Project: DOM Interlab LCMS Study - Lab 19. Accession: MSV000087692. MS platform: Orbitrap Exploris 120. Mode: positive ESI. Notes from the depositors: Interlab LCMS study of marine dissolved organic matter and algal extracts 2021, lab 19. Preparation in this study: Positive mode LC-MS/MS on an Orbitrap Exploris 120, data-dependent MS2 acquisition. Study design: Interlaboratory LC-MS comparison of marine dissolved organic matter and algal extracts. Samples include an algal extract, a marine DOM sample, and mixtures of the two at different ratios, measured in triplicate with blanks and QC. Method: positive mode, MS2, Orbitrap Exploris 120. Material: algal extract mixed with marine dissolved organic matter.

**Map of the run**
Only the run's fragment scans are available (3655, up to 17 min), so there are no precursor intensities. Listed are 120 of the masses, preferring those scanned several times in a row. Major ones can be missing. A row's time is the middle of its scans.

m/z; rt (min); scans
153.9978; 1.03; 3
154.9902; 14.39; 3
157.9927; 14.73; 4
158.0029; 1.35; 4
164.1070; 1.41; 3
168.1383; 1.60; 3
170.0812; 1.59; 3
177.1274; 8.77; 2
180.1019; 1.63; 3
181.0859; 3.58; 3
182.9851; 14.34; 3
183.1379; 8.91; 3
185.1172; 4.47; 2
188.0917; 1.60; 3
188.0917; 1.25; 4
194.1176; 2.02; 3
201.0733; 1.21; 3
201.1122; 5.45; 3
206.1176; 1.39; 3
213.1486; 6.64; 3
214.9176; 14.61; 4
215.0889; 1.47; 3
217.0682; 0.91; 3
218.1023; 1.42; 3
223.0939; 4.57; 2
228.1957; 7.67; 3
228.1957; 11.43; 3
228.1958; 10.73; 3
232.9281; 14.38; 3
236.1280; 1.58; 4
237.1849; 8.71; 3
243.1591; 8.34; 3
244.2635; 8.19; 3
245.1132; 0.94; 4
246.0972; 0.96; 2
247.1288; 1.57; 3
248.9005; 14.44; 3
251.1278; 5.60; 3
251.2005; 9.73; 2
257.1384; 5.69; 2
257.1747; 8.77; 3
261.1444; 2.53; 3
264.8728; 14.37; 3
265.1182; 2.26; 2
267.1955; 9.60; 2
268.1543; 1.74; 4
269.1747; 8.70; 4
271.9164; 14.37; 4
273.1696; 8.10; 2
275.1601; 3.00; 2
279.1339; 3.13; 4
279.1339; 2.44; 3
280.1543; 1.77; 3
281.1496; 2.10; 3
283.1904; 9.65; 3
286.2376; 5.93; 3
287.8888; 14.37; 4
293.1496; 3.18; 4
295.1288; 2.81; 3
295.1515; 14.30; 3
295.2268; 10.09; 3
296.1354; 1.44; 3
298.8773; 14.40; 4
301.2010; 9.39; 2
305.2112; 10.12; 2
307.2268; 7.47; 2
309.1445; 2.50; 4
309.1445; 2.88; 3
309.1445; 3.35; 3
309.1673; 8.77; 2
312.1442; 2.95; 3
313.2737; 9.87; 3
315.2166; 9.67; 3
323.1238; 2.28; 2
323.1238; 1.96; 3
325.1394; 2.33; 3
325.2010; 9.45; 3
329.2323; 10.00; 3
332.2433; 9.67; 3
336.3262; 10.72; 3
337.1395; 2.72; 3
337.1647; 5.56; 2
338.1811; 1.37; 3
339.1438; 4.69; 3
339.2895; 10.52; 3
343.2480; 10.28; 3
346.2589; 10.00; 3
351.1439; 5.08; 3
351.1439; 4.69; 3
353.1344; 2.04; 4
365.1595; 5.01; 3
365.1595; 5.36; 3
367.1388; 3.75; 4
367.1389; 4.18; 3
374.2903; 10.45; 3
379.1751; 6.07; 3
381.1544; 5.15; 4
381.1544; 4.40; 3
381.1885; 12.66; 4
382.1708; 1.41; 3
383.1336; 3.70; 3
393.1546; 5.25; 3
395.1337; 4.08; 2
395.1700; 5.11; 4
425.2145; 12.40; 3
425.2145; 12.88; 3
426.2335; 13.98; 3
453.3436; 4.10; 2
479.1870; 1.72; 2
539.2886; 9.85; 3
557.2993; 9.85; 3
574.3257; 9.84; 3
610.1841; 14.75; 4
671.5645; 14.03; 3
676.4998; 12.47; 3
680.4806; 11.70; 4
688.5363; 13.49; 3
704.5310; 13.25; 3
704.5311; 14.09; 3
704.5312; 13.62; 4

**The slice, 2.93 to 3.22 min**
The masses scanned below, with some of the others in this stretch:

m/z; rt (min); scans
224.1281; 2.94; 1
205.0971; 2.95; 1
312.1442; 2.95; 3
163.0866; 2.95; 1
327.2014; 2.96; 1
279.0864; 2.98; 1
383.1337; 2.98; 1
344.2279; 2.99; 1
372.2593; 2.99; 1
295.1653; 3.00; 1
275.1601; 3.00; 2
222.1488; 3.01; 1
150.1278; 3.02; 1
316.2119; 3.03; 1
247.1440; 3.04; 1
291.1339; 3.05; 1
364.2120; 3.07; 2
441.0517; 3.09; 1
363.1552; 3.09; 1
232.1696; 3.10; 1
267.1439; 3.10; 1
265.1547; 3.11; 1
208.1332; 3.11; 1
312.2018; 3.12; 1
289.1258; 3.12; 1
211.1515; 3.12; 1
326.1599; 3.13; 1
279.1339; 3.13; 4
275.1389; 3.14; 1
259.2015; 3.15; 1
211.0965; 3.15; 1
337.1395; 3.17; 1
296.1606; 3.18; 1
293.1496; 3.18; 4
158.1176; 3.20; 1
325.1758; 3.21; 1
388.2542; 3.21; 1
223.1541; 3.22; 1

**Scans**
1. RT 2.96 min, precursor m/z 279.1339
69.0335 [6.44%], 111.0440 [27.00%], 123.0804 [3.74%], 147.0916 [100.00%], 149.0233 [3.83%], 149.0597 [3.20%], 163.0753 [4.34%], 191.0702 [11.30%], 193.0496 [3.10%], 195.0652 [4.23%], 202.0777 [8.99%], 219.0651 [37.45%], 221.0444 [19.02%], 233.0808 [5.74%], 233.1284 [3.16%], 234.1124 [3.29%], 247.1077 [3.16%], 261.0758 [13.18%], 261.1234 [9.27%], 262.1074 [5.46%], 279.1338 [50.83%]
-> Precursor loses C5H8O4 to 147.0916. Tentatively alpha-ribazole, Cc1cc2ncn(C3OC(CO)C(O)C3O)c2cc1C (C14H18N2O4, [M+H]+).
Candidates for C14H18N2O4 [M+H]+, with the chance of each:
- alpha-ribazole, Cc1cc2ncn(C3OC(CO)C(O)C3O)c2cc1C 66%
- none of these 34%

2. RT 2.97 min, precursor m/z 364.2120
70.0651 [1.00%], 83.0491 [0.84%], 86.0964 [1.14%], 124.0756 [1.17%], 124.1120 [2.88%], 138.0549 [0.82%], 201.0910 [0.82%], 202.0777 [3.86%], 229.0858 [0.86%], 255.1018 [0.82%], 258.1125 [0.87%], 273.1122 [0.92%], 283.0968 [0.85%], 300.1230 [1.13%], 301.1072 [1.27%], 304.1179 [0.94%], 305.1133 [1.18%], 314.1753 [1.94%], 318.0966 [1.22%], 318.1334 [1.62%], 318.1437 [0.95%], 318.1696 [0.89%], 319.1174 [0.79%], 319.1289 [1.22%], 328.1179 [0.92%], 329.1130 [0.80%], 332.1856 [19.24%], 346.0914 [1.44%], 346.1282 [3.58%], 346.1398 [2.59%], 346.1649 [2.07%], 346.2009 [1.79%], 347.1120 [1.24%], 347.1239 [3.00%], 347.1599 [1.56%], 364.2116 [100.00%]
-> Precursor loses CH4O to 332.1856. Fragment formulas: 332.1856 C19H26NO4+, 124.1120 C8H14N+. Ion C20H30NO5+, likely [M+H]+ of C20H29NO5; structure open.

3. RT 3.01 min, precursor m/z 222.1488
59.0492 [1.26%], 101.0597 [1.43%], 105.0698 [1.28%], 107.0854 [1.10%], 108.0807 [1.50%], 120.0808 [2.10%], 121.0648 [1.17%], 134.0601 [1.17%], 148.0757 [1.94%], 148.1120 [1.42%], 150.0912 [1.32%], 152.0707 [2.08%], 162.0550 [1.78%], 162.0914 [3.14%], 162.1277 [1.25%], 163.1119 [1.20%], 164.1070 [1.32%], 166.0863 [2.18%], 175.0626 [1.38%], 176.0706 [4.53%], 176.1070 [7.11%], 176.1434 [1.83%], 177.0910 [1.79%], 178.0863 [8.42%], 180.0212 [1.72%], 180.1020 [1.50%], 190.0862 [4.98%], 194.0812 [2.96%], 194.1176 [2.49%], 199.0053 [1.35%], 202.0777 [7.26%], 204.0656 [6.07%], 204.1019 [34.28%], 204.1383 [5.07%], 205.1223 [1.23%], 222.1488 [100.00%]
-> Precursor loses H2O to 204.1383, C2H6O to 176.1070. Fragment formulas: 204.1383 C13H18NO+, 194.1176 C11H16NO2+, 178.0863 C10H12NO2+, 176.1070 C11H14NO+, 166.0863 C9H12NO2+, 162.0914 C10H12NO+. Tentative composition C13H20NO2+.

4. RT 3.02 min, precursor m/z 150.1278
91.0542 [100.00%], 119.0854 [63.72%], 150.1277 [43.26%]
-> Assigned product ions: 119.0854 C9H11+, 91.0542 C7H7+. The ion is C10H16N+. Likely class: Benzene and substituted derivatives.

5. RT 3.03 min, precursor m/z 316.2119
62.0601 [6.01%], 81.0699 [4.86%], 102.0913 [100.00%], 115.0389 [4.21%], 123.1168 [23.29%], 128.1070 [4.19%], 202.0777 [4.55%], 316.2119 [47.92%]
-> Fragments: 123.1168 C9H15+, 102.0913 C5H12NO+. Ion C16H30NO5+, likely [M+H]+ of C16H29NO5; structure open. Likely class: Fatty Acyls.
Candidates for C16H29NO5 [M+H]+, with the chance of each:
- COC(=O)CCC(=O)OCCN1C(C)(C)CC(O)CC1(C)C 11%
- CC1(C)CC(OC(=O)CCCC(=O)O)CC(C)(C)N1CCO (in silico) 3%
- COC(=O)CCC(=O)OC1CC(C)(C)N(CCO)C(C)(C)C1 (in silico) 3%
- none of these 83%

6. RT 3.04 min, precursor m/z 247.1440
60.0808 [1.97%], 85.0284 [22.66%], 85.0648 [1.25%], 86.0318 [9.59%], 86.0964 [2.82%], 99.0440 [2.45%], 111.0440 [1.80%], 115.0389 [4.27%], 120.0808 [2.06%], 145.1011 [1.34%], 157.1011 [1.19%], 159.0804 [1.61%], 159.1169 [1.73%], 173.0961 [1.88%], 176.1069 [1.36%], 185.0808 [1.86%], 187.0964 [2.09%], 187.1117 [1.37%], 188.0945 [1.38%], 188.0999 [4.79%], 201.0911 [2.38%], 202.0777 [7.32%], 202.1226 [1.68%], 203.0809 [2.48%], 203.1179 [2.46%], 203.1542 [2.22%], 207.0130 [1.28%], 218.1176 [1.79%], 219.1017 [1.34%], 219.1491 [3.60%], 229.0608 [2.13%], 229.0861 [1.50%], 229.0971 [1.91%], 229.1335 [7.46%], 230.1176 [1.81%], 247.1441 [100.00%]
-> Precursor loses H2O to 229.1335, CO to 219.1491. Tentative composition C14H19N2O2+. This scan alone may not settle the call.

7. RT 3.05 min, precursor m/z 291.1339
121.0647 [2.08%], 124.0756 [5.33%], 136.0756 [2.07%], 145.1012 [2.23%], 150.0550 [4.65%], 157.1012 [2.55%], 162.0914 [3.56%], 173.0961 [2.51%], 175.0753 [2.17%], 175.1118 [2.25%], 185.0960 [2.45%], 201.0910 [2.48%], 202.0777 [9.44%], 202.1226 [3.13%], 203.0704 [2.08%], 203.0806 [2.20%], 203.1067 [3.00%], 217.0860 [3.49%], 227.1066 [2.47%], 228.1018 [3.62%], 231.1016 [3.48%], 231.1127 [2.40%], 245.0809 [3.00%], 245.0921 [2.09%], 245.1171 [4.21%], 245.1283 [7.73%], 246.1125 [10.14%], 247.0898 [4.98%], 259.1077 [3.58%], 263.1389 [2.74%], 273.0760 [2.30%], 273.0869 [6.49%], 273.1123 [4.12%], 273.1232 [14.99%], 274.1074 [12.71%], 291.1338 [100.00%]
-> Assigned product ions: 274.1074 C15H16NO4+, 273.1232 C15H17N2O3+. The ion is C15H19N2O4+.

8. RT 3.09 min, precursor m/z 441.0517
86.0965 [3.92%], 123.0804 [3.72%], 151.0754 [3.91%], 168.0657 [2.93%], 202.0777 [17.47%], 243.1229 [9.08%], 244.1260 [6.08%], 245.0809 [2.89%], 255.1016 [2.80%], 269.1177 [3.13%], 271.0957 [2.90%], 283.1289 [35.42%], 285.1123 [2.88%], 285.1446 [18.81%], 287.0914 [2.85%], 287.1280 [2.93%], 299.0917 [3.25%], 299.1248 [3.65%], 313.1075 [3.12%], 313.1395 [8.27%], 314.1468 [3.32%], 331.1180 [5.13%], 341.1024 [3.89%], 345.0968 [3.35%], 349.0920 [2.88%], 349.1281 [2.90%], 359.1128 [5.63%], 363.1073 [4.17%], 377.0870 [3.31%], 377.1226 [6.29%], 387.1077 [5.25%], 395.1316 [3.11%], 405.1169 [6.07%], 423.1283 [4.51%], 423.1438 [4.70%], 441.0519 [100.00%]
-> By mass alone: 168.0657 C8H10NO3+, 151.0754 C9H11O2+, 86.0965 C5H12N+. Formula: undetermined. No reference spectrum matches.

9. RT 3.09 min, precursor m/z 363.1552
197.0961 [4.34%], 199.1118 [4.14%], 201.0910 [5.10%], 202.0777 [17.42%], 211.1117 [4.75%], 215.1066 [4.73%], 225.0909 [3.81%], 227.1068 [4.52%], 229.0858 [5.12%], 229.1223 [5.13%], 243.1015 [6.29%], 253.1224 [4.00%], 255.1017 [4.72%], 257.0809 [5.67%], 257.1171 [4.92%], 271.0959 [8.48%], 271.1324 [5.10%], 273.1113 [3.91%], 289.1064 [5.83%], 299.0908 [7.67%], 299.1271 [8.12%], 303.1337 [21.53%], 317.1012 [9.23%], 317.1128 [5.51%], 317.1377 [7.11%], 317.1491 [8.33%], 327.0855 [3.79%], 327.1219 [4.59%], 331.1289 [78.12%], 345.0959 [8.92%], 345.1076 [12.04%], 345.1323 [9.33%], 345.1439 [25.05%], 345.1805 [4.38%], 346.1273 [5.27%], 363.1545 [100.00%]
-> Ion C18H23N2O6+, likely [M+H]+ of C18H22N2O6; structure open.

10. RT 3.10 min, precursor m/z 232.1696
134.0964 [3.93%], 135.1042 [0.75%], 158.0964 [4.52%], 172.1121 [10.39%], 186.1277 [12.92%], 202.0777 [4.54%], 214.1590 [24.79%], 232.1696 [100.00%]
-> Assigned product ions: 214.1590 C15H20N+, 186.1277 C13H16N+. Ion C15H22NO+, likely [M+H]+ of C15H21NO; structure open.

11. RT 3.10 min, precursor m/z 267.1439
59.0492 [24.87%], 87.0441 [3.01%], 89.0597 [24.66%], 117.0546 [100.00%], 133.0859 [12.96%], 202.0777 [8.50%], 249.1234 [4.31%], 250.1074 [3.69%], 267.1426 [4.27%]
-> Peaks explained: 133.0859 C6H13O3+, 117.0546 C5H9O3+, 89.0597 C4H9O2+, 59.0492 C3H7O+. Ion C11H23O7+, likely [M+H]+ of C11H22O7; structure open. Likely class: Carboxylic acids and derivatives.
Candidates for C11H22O7 [M+H]+, with the chance of each:
- COC(=O)COCCOCCOCCOCCO 22%
- none of these 78%

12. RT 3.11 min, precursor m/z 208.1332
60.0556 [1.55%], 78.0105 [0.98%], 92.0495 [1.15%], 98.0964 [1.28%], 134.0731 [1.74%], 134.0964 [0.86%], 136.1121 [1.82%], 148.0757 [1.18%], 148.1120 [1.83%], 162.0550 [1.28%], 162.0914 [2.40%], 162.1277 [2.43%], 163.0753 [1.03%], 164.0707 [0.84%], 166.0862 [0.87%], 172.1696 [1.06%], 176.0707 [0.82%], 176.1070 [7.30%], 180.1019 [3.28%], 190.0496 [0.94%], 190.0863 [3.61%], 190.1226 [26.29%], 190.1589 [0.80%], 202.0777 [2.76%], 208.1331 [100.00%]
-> Assigned ions: 190.1226 C12H16NO+, 180.1019 C10H14NO2+, 176.1070 C11H14NO+, 162.1277 C11H16N+. The ion is C12H18NO2+.

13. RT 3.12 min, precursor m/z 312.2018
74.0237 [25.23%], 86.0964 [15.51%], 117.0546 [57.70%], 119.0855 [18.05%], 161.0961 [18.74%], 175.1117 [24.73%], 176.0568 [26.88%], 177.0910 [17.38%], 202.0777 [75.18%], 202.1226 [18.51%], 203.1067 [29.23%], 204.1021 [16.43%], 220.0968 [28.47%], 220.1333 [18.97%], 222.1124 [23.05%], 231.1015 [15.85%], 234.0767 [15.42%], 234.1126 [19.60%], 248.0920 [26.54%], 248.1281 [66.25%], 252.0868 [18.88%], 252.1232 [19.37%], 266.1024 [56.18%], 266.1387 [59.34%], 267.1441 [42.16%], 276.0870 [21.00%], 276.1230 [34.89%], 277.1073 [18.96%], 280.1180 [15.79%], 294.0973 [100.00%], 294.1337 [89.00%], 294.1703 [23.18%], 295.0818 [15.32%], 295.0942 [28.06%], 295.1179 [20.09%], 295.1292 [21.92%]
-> Precursor loses C2H7N to 267.1441. Tentative composition C13H30NO7+. This scan alone may not settle the call.

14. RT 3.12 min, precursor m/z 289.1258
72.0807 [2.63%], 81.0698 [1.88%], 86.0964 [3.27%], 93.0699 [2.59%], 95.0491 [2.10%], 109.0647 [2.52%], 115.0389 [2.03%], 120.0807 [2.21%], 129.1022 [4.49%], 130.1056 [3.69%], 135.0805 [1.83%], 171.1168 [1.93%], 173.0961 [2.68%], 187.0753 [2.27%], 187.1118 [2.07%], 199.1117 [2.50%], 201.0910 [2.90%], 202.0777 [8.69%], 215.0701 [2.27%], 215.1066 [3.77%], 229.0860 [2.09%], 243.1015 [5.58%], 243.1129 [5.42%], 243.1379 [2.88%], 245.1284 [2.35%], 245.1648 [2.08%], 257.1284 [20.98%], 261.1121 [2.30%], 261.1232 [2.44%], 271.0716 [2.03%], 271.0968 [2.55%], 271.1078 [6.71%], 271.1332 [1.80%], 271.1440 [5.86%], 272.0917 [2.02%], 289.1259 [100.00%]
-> Elutes with scan 11, and together they fit one molecule, C11H22O7, as [M+H]+ there and [M+Na]+ here. Going by this scan only: By mass alone: 129.1022 C6H13N2O+, 109.0647 C7H9O+, 93.0699 C7H9+, 86.0964 C5H12N+, 72.0807 C4H10N+. Formula: undetermined. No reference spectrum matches.

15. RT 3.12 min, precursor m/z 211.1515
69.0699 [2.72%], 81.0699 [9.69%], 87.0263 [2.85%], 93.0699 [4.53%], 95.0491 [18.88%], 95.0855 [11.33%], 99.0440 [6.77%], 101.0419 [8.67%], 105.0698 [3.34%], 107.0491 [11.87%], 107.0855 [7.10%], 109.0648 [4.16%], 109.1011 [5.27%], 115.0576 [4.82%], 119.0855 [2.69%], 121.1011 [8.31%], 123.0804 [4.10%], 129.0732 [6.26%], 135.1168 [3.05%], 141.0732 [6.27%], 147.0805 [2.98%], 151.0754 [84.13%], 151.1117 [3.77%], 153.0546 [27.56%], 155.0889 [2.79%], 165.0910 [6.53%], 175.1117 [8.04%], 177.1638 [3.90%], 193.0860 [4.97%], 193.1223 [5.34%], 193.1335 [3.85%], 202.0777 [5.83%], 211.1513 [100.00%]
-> Tentative composition C13H23S+. Some main peaks are unassigned, so the spectrum may be mixed.

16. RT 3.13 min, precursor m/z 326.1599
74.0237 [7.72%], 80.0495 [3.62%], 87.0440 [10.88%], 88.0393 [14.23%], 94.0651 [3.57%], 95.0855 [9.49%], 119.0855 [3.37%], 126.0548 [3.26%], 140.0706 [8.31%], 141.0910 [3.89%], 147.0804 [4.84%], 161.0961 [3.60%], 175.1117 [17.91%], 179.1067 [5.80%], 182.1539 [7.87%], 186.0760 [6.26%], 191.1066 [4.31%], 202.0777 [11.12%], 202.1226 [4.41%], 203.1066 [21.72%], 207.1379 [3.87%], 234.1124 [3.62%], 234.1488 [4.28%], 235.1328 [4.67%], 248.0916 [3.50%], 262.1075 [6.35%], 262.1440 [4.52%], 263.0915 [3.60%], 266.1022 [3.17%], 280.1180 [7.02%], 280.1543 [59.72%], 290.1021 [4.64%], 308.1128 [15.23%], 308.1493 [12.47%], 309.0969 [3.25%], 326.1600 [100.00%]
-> Ion C16H24NO6+, likely [M+H]+ of C16H23NO6; structure open. Likely class: Carboxylic acids and derivatives.

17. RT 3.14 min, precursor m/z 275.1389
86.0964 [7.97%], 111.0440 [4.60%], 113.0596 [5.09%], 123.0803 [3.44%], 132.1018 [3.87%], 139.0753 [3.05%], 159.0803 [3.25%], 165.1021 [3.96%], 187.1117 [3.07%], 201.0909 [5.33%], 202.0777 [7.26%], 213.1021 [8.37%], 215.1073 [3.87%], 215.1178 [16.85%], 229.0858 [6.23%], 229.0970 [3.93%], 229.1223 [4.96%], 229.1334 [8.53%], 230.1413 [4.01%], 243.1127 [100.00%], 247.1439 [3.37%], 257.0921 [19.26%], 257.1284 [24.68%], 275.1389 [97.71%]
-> Assigned ions: 257.1284 C15H17N2O2+, 243.1127 C14H15N2O2+. The ion is C15H19N2O3+.

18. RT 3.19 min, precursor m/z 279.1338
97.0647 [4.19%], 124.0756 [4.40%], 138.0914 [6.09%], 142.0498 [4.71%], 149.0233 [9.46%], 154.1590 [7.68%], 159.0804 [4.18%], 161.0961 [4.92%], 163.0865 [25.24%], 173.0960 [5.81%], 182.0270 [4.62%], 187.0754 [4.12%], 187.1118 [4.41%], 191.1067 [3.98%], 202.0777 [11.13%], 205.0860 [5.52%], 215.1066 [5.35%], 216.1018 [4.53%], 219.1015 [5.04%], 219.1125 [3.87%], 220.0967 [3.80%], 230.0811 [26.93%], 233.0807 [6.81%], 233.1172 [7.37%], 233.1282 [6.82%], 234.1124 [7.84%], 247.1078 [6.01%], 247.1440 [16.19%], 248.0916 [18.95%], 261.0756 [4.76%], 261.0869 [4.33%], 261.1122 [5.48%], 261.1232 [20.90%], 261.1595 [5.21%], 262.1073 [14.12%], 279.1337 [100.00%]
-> Peaks explained: 262.1073 C14H16NO4+, 261.1232 C14H17N2O3+, 248.0916 C13H14NO4+, 230.0811 C13H12NO3+, 163.0865 C9H11N2O+, 149.0233 C8H5O3+. Tentative composition C14H19N2O4+.

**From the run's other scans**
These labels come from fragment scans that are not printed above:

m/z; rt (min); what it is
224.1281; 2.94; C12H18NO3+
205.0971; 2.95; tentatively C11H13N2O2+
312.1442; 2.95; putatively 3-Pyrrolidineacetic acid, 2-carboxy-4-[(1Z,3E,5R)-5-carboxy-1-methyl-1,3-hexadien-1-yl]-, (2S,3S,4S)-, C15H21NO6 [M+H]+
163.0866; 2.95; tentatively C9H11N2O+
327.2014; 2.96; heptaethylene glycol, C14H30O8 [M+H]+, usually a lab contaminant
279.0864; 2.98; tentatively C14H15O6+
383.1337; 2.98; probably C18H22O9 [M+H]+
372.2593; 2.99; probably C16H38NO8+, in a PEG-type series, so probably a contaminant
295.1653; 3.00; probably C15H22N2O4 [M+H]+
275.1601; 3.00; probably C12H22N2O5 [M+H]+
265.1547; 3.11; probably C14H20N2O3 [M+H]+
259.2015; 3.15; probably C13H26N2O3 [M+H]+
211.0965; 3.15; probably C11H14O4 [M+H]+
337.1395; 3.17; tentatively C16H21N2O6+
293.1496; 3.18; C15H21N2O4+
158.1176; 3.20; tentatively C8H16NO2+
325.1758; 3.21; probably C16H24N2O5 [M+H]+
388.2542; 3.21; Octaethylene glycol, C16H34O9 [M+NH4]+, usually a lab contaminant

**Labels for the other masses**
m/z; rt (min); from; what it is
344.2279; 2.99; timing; probably [M+NH4]+ of the molecule that gives 327.2014 (heptaethylene glycol), usually a lab contaminant
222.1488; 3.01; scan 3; tentatively C13H20NO2+
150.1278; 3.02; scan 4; C10H16N+
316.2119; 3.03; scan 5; probably C16H29NO5 [M+H]+
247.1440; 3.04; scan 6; tentatively C14H19N2O2+
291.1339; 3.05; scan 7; C15H19N2O4+
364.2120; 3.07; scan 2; probably C20H29NO5 [M+H]+
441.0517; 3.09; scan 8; unassigned
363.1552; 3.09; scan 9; probably C18H22N2O6 [M+H]+
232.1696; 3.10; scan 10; probably C15H21NO [M+H]+
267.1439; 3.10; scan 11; probably C11H22O7 [M+H]+
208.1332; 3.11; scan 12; C12H18NO2+
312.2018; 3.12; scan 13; tentatively C13H30NO7+
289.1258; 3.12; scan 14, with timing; probably [M+Na]+ of the molecule that gives 267.1439 (C11H22O7)
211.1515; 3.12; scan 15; tentatively C13H23S+ (the spectrum may be mixed)
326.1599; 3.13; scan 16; probably C16H23NO6 [M+H]+
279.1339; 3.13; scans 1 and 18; tentatively alpha-ribazole, C14H18N2O4 [M+H]+
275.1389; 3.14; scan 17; C15H19N2O3+
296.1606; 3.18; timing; probably [M+NH4]+ of the molecule that gives 279.1339 (tentatively alpha-ribazole)
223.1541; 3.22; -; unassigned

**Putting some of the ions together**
- At 2.96 min, 2 masses probably come from one molecule, heptaethylene glycol (C14H30O8), usually a lab contaminant: 327.2014 [M+H]+ and 344.2279 [M+NH4]+.
- At 3.10 min, 2 masses probably come from one molecule, C11H22O7: 267.1439 [M+H]+ and 289.1258 [M+Na]+.
- At 3.13 min, 2 masses probably come from one molecule, tentatively alpha-ribazole (C14H18N2O4): 279.1339 [M+H]+ and 296.1606 [M+NH4]+.